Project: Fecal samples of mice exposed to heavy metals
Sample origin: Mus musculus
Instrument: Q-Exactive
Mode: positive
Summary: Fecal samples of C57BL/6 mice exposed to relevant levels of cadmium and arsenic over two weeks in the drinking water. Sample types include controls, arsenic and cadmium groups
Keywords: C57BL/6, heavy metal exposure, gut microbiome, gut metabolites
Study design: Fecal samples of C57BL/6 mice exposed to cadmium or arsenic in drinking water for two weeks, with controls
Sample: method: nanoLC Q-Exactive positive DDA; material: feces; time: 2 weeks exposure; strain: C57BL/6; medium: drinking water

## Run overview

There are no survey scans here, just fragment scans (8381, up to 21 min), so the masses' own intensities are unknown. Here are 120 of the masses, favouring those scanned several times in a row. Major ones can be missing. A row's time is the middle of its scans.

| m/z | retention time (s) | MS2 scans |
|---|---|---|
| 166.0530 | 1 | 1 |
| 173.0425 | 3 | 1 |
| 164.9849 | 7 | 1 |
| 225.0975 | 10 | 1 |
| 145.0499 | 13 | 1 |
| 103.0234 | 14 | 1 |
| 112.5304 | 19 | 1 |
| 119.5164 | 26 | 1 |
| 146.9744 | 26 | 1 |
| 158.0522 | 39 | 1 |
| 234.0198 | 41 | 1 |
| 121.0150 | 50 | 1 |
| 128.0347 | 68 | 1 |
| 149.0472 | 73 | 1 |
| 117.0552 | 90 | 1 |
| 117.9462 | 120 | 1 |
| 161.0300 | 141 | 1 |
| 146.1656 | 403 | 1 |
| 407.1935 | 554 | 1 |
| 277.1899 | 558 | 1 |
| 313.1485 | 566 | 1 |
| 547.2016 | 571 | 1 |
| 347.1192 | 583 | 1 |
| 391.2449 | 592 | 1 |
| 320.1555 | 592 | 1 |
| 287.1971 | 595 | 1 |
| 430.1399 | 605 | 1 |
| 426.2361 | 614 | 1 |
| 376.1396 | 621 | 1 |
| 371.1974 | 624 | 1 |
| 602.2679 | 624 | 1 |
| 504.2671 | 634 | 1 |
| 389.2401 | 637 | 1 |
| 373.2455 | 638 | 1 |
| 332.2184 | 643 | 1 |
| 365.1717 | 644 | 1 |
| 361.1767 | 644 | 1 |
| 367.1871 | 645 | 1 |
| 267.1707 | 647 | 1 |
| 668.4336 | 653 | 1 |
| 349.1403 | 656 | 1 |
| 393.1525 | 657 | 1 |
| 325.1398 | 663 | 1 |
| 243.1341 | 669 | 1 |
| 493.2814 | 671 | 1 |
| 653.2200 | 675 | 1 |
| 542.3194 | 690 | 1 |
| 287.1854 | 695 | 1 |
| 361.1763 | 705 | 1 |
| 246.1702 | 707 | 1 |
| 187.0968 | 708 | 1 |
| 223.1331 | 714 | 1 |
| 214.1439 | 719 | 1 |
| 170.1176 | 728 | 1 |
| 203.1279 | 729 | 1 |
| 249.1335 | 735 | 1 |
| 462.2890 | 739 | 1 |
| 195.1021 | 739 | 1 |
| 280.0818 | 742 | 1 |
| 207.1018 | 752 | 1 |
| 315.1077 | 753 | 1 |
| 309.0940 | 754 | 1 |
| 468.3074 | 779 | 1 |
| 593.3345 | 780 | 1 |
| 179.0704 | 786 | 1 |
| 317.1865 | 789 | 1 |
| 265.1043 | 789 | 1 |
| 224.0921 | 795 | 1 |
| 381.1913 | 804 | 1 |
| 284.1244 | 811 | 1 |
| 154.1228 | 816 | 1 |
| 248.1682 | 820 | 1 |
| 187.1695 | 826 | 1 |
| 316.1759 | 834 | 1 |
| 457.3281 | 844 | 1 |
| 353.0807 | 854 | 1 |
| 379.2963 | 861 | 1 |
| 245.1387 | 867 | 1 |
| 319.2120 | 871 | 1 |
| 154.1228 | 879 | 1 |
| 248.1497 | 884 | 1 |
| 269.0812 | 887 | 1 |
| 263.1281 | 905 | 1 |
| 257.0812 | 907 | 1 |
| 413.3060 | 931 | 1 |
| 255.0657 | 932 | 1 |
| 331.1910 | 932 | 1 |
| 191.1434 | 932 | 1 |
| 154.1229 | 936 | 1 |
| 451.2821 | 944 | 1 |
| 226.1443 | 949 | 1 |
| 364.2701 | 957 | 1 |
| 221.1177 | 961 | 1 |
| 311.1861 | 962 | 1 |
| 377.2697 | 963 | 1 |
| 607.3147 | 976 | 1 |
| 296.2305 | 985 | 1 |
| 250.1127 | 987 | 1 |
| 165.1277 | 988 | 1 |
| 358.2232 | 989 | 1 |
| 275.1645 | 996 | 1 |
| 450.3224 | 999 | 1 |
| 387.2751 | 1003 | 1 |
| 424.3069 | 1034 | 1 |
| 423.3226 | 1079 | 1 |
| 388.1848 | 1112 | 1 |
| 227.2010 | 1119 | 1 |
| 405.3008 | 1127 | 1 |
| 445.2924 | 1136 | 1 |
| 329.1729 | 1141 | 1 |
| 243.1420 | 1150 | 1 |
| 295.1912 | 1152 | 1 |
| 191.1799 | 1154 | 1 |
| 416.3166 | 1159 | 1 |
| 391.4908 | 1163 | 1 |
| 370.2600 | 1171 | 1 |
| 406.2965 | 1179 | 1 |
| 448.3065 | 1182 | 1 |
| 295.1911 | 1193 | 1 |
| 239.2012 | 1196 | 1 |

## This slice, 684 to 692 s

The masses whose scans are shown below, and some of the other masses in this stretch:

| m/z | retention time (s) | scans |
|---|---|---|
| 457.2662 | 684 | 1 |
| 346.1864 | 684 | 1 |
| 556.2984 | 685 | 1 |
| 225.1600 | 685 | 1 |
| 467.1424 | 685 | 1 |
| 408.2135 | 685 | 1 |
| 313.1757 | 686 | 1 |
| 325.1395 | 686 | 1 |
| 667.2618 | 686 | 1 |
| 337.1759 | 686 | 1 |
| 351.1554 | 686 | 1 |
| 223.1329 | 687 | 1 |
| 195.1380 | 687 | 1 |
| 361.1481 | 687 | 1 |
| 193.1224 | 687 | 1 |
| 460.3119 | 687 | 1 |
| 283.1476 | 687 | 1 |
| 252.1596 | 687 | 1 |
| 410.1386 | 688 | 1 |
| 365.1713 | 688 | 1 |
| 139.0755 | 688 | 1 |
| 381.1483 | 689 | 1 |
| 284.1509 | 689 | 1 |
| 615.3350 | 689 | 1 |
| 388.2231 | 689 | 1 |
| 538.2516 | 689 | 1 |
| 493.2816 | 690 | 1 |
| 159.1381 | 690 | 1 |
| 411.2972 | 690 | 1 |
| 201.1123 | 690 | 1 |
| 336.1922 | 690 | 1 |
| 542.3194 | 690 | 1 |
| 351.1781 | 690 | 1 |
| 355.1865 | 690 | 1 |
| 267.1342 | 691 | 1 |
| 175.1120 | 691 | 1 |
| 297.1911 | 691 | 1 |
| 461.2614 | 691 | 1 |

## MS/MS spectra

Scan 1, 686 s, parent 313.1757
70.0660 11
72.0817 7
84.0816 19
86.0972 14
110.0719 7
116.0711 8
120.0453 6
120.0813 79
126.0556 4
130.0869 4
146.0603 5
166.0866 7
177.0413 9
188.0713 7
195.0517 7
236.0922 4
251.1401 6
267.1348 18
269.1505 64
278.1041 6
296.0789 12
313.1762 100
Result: Tentative composition C15H25N2O5+. (p = 0.59).
Assigned peaks: 70.0660 C4H8N+; 72.0817 C4H10N+; 84.0816 C5H10N+; 86.0972 C5H12N+; 116.0711 C5H10NO2+; 120.0453 C7H6NO+; 120.0813 C8H10N+; 126.0556 C6H8NO2+; 130.0869 C6H12NO2+; 146.0603 C9H8NO+; 166.0866 C9H12NO2+; 236.0922 C12H14NO4+; 251.1401 C13H19N2O3+ (C2H6O2 lost); 267.1348 C13H19N2O4+ (C2H6O lost); 269.1505 C13H21N2O4+ (C2H4O lost); 313.1762 C15H25N2O5+ (precursor)

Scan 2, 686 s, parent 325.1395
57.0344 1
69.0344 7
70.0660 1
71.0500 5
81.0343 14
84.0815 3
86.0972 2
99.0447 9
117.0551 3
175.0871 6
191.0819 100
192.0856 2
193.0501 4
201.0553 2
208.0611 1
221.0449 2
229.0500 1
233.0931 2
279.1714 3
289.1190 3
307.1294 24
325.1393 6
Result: Likely Quinoxalinedione + 2Methyl +, Cc1cc2[nH]c(=O)c(=O)n(CC(O)C(O)C(O)CO)c2cc1C (C15H20N2O6, [M+H]+). (p = 0.84).
Assigned peaks: 69.0344 C4H5O+; 71.0500 C4H7O+; 81.0343 C5H5O+; 99.0447 C5H7O2+; 175.0871 C10H11N2O+; 191.0819 C10H11N2O2+ (*n1c(=O)c(=O)[nH]c2cc(C)c(C)cc21); 307.1294 C15H19N2O5+ (H2O lost); 325.1393 C15H21N2O6+ (precursor)
Ranked candidates for C15H20N2O6 [M+H]+: Quinoxalinedione + 2Methyl +, Cc1cc2[nH]c(=O)c(=O)n(CC(O)C(O)C(O)CO)c2cc1C (0.84); other (0.16)

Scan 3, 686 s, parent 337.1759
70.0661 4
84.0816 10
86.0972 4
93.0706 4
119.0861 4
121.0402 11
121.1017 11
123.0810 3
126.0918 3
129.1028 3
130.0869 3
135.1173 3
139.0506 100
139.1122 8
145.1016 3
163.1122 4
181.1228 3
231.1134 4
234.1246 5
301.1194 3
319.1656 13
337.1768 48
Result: Ion C17H25N2O5+, likely [M+H]+ of C17H24N2O5; structure open. (p = 0.83).
Assigned peaks: 70.0661 C4H8N+; 84.0816 C5H10N+; 119.0861 C9H11+; 121.0402 C6H5N2O+; 121.1017 C9H13+; 139.0506 C6H7N2O2+; 139.1122 C9H15O+; 163.1122 C11H15O+; 337.1768 C17H25N2O5+ (precursor)

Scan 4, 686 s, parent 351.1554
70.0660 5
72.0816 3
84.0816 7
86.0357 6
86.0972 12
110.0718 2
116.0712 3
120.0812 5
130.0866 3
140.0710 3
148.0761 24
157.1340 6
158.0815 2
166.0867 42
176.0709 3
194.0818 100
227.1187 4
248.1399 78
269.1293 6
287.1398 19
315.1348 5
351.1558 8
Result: Ion C17H23N2O6+, likely [M+H]+ of C17H22N2O6; structure open. (p = 0.76).
Assigned peaks: 70.0660 C4H8N+; 84.0816 C5H10N+; 86.0972 C5H12N+; 120.0812 C8H10N+; 148.0761 C9H10NO+; 157.1340 C8H17N2O+; 166.0867 C9H12NO2+; 194.0818 C10H12NO3+; 227.1187 C14H15N2O+; 269.1293 C16H17N2O2+; 287.1398 C16H19N2O3+ (CH2O2 + H2O lost); 315.1348 C17H19N2O4+ (2 H2O lost); 351.1558 C17H23N2O6+ (precursor)

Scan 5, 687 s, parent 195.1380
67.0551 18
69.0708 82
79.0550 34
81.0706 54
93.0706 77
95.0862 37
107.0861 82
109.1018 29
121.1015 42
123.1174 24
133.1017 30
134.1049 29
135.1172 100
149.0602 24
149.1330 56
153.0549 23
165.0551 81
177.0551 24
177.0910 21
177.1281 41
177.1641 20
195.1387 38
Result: Composition C12H19O2+; not identified further. (p = 1.00).
Assigned peaks: 67.0551 C5H7+; 69.0708 C5H9+; 79.0550 C6H7+; 81.0706 C6H9+; 93.0706 C7H9+; 95.0862 C7H11+; 107.0861 C8H11+ (C4H8O2 lost); 109.1018 C8H13+ (C4H6O2 lost); 121.1015 C9H13+ (C3H6O2 lost); 123.1174 C9H15+ (C3H4O2 lost); 133.1017 C10H13+ (C2H6O2 lost); 135.1172 C10H15+ (C2H4O2 lost); 149.1330 C11H17+ (CH2O2 lost); 177.1281 C12H17O+ (H2O lost); 195.1387 C12H19O2+ (precursor)

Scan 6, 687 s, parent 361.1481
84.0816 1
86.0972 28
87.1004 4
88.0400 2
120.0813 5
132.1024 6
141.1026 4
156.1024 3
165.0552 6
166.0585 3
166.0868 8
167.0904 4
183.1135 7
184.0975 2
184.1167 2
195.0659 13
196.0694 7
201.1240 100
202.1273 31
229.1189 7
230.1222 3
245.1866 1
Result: Tentative composition C19H22NO6+. What was isolated is the M+1 isotope of that ion.

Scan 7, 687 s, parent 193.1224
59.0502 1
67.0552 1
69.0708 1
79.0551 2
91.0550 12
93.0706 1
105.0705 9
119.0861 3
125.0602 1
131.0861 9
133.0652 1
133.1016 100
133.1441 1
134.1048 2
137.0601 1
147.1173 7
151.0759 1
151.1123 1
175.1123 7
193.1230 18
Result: Composition C12H17O2+; not identified further. (p = 1.00).
Assigned peaks: 91.0550 C7H7+; 105.0705 C8H9+ (C4H8O2 lost); 131.0861 C10H11+ (C2H6O2 lost); 133.1016 C10H13+ (C2H4O2 lost); 147.1173 C11H15+ (CH2O2 lost); 175.1123 C12H15O+ (H2O lost); 193.1230 C12H17O2+ (precursor)
Ranked candidates for C12H16O2 [M+H]+: CC(=O)OC1CC2CC1C1CC=CC21 (0.21); C=C(C)C1C=CC2(C)OC(=O)CC2C1 (0.06); other (0.73)

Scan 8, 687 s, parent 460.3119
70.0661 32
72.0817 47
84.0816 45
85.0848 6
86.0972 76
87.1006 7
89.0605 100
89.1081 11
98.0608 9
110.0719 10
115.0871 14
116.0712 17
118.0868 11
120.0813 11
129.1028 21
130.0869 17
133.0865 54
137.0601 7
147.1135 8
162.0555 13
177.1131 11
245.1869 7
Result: Small ions: 147.1135 C6H15N2O2+, 133.0865 C6H13O3+, 130.0869 C6H12NO2+, 129.1028 C6H13N2O+, 120.0813 C8H10N+, 118.0868 C5H12NO2+, 116.0712 C5H10NO2+, 115.0871 C5H11N2O+, 110.0719 C5H8N3+, 98.0608 C5H8NO+, 89.1081 C4H13N2+, 89.0605 C4H9O2+, 86.0972 C5H12N+, 84.0816 C5H10N+, 72.0817 C4H10N+, 70.0661 C4H8N+. No confident formula. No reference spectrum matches.

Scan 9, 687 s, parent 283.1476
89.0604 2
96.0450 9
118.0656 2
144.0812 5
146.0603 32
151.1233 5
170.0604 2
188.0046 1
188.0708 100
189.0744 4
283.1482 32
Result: Small ions: 151.1233 C9H15N2+, 96.0450 C5H6NO+. Candidate ion formulas, none certain: C14H23N2O2S+, score 0.23. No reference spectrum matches.

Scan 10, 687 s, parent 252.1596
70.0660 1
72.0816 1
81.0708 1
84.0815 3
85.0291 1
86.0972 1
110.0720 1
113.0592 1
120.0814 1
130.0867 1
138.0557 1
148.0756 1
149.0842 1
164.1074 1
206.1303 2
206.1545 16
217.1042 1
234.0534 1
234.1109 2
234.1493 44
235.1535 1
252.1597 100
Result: Ion C14H22NO3+, likely [M+H]+ of C14H21NO3; structure open. (p = 0.89).
Assigned peaks: 84.0815 C5H10N+; 206.1545 C13H20NO+ (CH2O2 lost); 234.1493 C14H20NO2+ (H2O lost); 252.1597 C14H22NO3+ (precursor)
Ranked candidates for C14H21NO3 [M+H]+: CC(C)CC(NCCc1ccc(O)cc1)C(=O)O (0.10); 8-(5-hydroxy-6-methyl-2-pyridinyl)octanoic acid, Cc1nc(CCCCCCCC(=O)O)ccc1O (0.06); 2-[(2-hydroxy-2-phenylethyl)amino]-4-methylpentanoic acid, CC(C)CC(NCC(O)c1ccccc1)C(=O)O (0.05); other (0.79)

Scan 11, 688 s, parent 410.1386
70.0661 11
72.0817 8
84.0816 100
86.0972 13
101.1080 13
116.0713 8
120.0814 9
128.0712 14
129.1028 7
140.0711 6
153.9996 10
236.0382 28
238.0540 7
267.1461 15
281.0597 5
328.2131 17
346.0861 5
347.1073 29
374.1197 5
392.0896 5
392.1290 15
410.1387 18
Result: Ion C18H24N3O6S+, likely [M+H]+ of C18H23N3O6S; structure open. (p = 0.83).
Assigned peaks: 70.0661 C4H8N+; 72.0817 C4H10N+; 84.0816 C5H10N+; 86.0972 C5H12N+; 101.1080 C5H13N2+; 116.0713 C5H10NO2+; 120.0814 C8H10N+; 128.0712 C6H10NO2+; 129.1028 C6H13N2O+; 140.0711 C7H10NO2+; 236.0382 C11H10NO3S+; 238.0540 C11H12NO3S+; 281.0597 C12H13N2O4S+; 346.0861 C16H16N3O4S+; 347.1073 C17H19N2O4S+ (CH5NO2 lost); 374.1197 C18H20N3O4S+ (2 H2O lost); 392.1290 C18H22N3O5S+ (H2O lost); 410.1387 C18H24N3O6S+ (precursor)

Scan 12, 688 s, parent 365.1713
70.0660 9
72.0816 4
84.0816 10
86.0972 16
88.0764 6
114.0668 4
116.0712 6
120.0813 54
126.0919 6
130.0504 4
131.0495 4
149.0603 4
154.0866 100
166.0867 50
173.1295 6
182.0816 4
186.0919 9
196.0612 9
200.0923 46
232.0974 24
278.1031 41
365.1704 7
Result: Ion C18H25N2O6+, likely [M+H]+ of C18H24N2O6; structure open. (p = 0.96). Class: Carboxylic acids and derivatives.
Assigned peaks: 70.0660 C4H8N+; 84.0816 C5H10N+; 86.0972 C5H12N+; 88.0764 C4H10NO+; 116.0712 C5H10NO2+; 120.0813 C8H10N+; 126.0919 C7H12NO+; 154.0866 C8H12NO2+; 166.0867 C9H12NO2+; 173.1295 C8H17N2O2+; 182.0816 C9H12NO3+; 186.0919 C12H12NO+; 196.0612 C9H10NO4+; 200.0923 C9H14NO4+; 232.0974 C13H14NO3+; 278.1031 C14H16NO5+ (C4H9NO lost); 365.1704 C18H25N2O6+ (precursor)
Ranked candidates for C18H24N2O6 [M+H]+: CC(C)C(=O)NC(CCC(=O)NC(Cc1ccccc1)C(=O)O)C(=O)O (in silico) (0.16); CCCC(=O)NC(CCC(=O)NC(Cc1ccccc1)C(=O)O)C(=O)O (in silico) (0.06); other (0.78)

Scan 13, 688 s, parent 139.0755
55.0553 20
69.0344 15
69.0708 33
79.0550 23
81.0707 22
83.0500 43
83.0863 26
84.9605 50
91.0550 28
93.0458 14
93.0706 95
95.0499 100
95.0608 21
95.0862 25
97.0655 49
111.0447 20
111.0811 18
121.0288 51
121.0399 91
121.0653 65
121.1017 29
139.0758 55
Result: Ion C8H11O2+, likely [M+H]+ of C8H10O2; structure open. (p = 0.75).
Assigned peaks: 55.0553 C4H7+ (C4H4O2 lost); 69.0344 C4H5O+ (C4H6O lost); 69.0708 C5H9+ (C3H2O2 lost); 79.0550 C6H7+ (C2H4O2 lost); 81.0707 C6H9+ (C2H2O2 lost); 83.0500 C5H7O+ (C3H4O lost); 83.0863 C6H11+ (C2O2 lost); 91.0550 C7H7+ (CH4O2 lost); 93.0706 C7H9+ (CH2O2 lost); 95.0499 C6H7O+ (C2H4O lost); 95.0862 C7H11+ (CO2 lost); 97.0655 C6H9O+ (C2H2O lost); 111.0447 C6H7O2+ (C2H4 lost); 111.0811 C7H11O+ (CO lost); 121.0653 C8H9O+ (H2O lost); 139.0758 C8H11O2+ (precursor)
Ranked candidates for C8H10O2 [M+H]+: 2-Phenoxyethanol, OCCOc1ccccc1 (0.12); 4-Hydroxyphenylethanol, OCCc1ccc(O)cc1 (0.08); other (0.80)

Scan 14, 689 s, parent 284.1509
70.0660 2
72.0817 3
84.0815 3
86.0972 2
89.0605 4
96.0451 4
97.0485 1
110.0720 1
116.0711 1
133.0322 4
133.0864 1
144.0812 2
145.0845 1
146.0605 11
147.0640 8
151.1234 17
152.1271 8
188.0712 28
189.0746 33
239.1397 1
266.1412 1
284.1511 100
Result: Small ions: 151.1234 C9H15N2+, 96.0451 C5H6NO+, 89.0605 C4H9O2+, 84.0815 C5H10N+, 72.0817 C4H10N+, 70.0660 C4H8N+. No confident formula. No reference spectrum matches.

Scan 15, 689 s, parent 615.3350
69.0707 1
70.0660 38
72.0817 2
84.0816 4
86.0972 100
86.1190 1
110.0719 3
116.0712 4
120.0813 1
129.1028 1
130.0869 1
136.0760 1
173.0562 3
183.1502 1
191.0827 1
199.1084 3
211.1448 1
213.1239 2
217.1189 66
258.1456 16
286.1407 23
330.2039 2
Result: Small ions: 86.0972 C5H12N+, 70.0660 C4H8N+. No confident formula. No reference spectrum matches.

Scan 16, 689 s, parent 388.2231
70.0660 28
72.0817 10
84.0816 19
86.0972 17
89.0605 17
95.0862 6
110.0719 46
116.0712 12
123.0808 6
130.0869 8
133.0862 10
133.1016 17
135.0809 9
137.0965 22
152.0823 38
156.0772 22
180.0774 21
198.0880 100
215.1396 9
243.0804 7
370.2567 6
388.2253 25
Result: Tentative composition C21H30N3O4+. (p = 0.78).
Assigned peaks: 70.0660 C4H8N+; 72.0817 C4H10N+; 84.0816 C5H10N+; 86.0972 C5H12N+; 95.0862 C7H11+; 110.0719 C5H8N3+; 116.0712 C5H10NO2+; 123.0808 C8H11O+; 130.0869 C6H12NO2+; 133.1016 C10H13+; 135.0809 C9H11O+; 137.0965 C9H13O+; 152.0823 C7H10N3O+; 156.0772 C6H10N3O2+; 180.0774 C8H10N3O2+; 198.0880 C8H12N3O3+; 215.1396 C10H19N2O3+; 388.2253 C21H30N3O4+ (precursor)

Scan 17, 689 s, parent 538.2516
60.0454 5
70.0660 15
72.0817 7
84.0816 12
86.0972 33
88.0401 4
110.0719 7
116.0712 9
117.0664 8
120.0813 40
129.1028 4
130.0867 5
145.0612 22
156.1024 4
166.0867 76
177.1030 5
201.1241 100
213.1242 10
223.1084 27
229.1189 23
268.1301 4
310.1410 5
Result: Ion C24H36N5O9+, likely [M+H]+ of C24H35N5O9; structure open. (p = 0.82).
Assigned peaks: 60.0454 C2H6NO+; 70.0660 C4H8N+; 72.0817 C4H10N+; 84.0816 C5H10N+; 86.0972 C5H12N+; 110.0719 C5H8N3+; 116.0712 C5H10NO2+; 117.0664 C4H9N2O2+; 120.0813 C8H10N+; 130.0867 C6H12NO2+; 145.0612 C5H9N2O3+; 166.0867 C9H12NO2+; 177.1030 C10H13N2O+; 201.1241 C9H17N2O3+; 213.1242 C10H17N2O3+; 223.1084 C11H15N2O3+; 229.1189 C10H17N2O4+; 268.1301 C12H18N3O4+; 310.1410 C14H20N3O5+

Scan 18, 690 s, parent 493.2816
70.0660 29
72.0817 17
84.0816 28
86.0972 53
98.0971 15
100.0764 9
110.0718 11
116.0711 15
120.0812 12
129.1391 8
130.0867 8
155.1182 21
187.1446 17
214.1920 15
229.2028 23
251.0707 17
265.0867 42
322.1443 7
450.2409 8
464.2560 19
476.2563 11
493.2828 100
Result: Tentative composition C28H37N4O4+. (p = 0.50).
Assigned peaks: 70.0660 C4H8N+; 72.0817 C4H10N+; 84.0816 C5H10N+; 86.0972 C5H12N+; 98.0971 C6H12N+; 100.0764 C5H10NO+; 110.0718 C5H8N3+; 116.0711 C5H10NO2+; 120.0812 C8H10N+; 129.1391 C7H17N2+; 130.0867 C6H12NO2+; 155.1182 C8H15N2O+; 187.1446 C9H19N2O2+; 214.1920 C11H24N3O+; 229.2028 C11H25N4O+; 251.0707 C16H11O3+; 265.0867 C17H13O3+; 450.2409 C26H32N3O4+ (C2H5N lost); 464.2560 C27H34N3O4+ (CH3N lost); 476.2563 C28H34N3O4+ (NH3 lost); 493.2828 C28H37N4O4+ (precursor)
Ranked candidates for C28H36N4O4 [M+H]+: O=C1C2c3cc(ccc3OC2c2ccc(O)cc2)C2CC(O)=NCCCN1CCCCNCCCN2 (0.21); other (0.79)

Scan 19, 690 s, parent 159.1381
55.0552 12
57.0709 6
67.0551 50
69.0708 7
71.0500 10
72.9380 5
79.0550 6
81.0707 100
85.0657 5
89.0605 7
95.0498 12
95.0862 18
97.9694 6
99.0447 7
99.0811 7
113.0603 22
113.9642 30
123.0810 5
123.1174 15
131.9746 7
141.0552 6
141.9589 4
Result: Ion C9H19O2+, likely [M+H]+ of C9H18O2; structure open. (p = 0.96).
Assigned peaks: 55.0552 C4H7+; 57.0709 C4H9+; 67.0551 C5H7+; 69.0708 C5H9+ (C4H10O2 lost); 71.0500 C4H7O+ (C5H12O lost); 79.0550 C6H7+; 81.0707 C6H9+; 85.0657 C5H9O+ (C4H10O lost); 95.0862 C7H11+; 99.0811 C6H11O+ (C3H8O lost); 123.1174 C9H15+ (2 H2O lost)

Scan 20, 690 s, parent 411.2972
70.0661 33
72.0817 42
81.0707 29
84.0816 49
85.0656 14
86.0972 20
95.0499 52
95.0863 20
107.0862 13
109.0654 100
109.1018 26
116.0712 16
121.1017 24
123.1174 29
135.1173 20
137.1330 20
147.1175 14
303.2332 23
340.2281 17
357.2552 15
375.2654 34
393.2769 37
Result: Small ions: 147.1175 C11H15+, 137.1330 C10H17+, 135.1173 C10H15+, 123.1174 C9H15+, 121.1017 C9H13+, 116.0712 C5H10NO2+, 109.1018 C8H13+, 109.0654 C7H9O+, 107.0862 C8H11+, 95.0863 C7H11+, 95.0499 C6H7O+, 86.0972 C5H12N+, 85.0656 C5H9O+, 84.0816 C5H10N+, 81.0707 C6H9+, 72.0817 C4H10N+, 70.0661 C4H8N+. Candidate ion formulas, none certain: C21H39N4O4+, score 0.24. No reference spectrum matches.

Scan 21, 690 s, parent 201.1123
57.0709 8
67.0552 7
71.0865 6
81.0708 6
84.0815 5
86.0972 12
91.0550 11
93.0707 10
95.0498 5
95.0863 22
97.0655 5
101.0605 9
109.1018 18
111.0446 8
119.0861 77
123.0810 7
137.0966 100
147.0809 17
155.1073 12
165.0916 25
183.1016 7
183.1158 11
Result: Precursor ion composition C10H17O4+; no structure assigned.
Assigned peaks: 57.0709 C4H9+; 67.0552 C5H7+; 71.0865 C5H11+; 81.0708 C6H9+; 91.0550 C7H7+; 93.0707 C7H9+; 95.0498 C6H7O+; 95.0863 C7H11+; 97.0655 C6H9O+; 101.0605 C5H9O2+; 109.1018 C8H13+ (C2H4O4 lost); 111.0446 C6H7O2+ (C4H10O2 lost); 119.0861 C9H11+; 123.0810 C8H11O+ (C2H6O3 lost); 137.0966 C9H13O+ (CH2O2 + H2O lost); 147.0809 C10H11O+ (3 H2O lost); 155.1073 C9H15O2+ (CH2O2 lost); 165.0916 C10H13O2+ (2 H2O lost)

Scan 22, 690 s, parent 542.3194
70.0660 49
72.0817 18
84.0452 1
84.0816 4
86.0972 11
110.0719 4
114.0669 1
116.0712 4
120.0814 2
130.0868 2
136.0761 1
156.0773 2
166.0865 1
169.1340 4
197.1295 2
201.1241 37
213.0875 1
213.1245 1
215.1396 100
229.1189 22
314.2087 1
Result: [M+H]+ of C25H43N5O8; a weak lead is CC(C)CC(N)C(=O)NC(CC(=O)O)C(=O)NC(C(=O)N1CCCC1C(=O)NC(C(=O)O)C(C)C)C(C)C or something close to it. (p = 0.52).
Assigned peaks: 70.0660 C4H8N+; 72.0817 C4H10N+; 84.0816 C5H10N+; 86.0972 C5H12N+; 201.1241 C9H17N2O3+; 215.1396 C10H19N2O3+; 229.1189 C10H17N2O4+
Ranked candidates for C25H43N5O8 [M+H]+: CC(C)CC(N)C(=O)NC(CC(=O)O)C(=O)NC(C(=O)N1CCCC1C(=O)NC(C(=O)O)C(C)C)C(C)C (0.11); CC(C)CC(NC(=O)C(N)CC(=O)O)C(=O)NC(C(=O)N1CCCC1C(=O)NC(C(=O)O)C(C)C)C(C)C (in silico) (0.05); CCC(C)C(NC(=O)C(N)CC(=O)O)C(=O)NC(C(=O)N1CCCC1C(=O)NC(C(=O)O)C(C)C)C(C)C (in silico) (0.03); other (0.81)

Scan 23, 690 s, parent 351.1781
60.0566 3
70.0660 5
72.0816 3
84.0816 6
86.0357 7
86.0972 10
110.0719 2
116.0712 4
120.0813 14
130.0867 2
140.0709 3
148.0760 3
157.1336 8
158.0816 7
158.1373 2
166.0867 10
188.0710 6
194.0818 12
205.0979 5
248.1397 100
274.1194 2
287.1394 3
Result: Small ions: 120.0813 C8H10N+, 86.0972 C5H12N+, 84.0816 C5H10N+, 70.0660 C4H8N+. Candidate ion formulas, none certain: C15H31N2O3S2+, score 0.10. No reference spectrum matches.

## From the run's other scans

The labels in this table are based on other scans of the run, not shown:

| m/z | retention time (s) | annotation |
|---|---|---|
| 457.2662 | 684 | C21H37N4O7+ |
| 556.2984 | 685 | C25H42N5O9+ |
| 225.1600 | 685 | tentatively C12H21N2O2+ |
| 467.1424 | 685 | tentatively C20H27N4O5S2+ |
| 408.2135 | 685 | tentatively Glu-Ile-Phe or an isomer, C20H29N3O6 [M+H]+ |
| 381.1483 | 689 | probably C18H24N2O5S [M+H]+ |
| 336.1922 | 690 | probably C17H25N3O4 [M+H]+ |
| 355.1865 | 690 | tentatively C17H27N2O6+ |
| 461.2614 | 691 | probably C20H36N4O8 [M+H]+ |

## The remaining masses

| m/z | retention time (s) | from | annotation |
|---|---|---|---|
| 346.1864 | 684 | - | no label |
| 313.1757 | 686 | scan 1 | tentatively C15H25N2O5+ |
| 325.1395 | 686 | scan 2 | likely Quinoxalinedione + 2Methyl +, C15H20N2O6 [M+H]+ |
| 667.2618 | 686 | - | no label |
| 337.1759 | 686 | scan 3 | probably C17H24N2O5 [M+H]+ |
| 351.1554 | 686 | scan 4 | probably C17H22N2O6 [M+H]+ |
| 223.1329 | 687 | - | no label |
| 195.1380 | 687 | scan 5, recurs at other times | C12H19O2+ (perhaps background, or a peak's tail) |
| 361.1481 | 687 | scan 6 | perhaps an isotope peak of C19H22NO6+ |
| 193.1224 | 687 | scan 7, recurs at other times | C12H17O2+ (perhaps background, or a peak's tail) |
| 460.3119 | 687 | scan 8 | no label |
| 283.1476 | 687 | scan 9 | no label |
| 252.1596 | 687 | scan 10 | probably C14H21NO3 [M+H]+ |
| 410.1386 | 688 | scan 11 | probably C18H23N3O6S [M+H]+ |
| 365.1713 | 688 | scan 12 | probably C18H24N2O6 [M+H]+ |
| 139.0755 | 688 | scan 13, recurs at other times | probably C8H10O2 [M+H]+ (perhaps background, or a peak's tail) |
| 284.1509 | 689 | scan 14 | no label |
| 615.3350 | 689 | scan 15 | no label |
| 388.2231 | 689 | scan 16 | tentatively C21H30N3O4+ |
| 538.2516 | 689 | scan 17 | probably C24H35N5O9 [M+H]+ |
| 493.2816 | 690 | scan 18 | tentatively C28H37N4O4+ |
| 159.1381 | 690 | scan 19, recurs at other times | probably C9H18O2 [M+H]+ (perhaps background, or a peak's tail) |
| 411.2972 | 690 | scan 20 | no label |
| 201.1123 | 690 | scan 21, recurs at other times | C10H17O4+ (perhaps background, or a peak's tail) |
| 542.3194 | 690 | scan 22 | tentatively CC(C)CC(N)C(=O)NC(CC(=O)O)C(=O)NC(C(=O)N1CCCC1C(=O)NC(C(=O)O)C(C)C)C(C)C or an isomer, C25H43N5O8 [M+H]+ |
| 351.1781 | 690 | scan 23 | no label |
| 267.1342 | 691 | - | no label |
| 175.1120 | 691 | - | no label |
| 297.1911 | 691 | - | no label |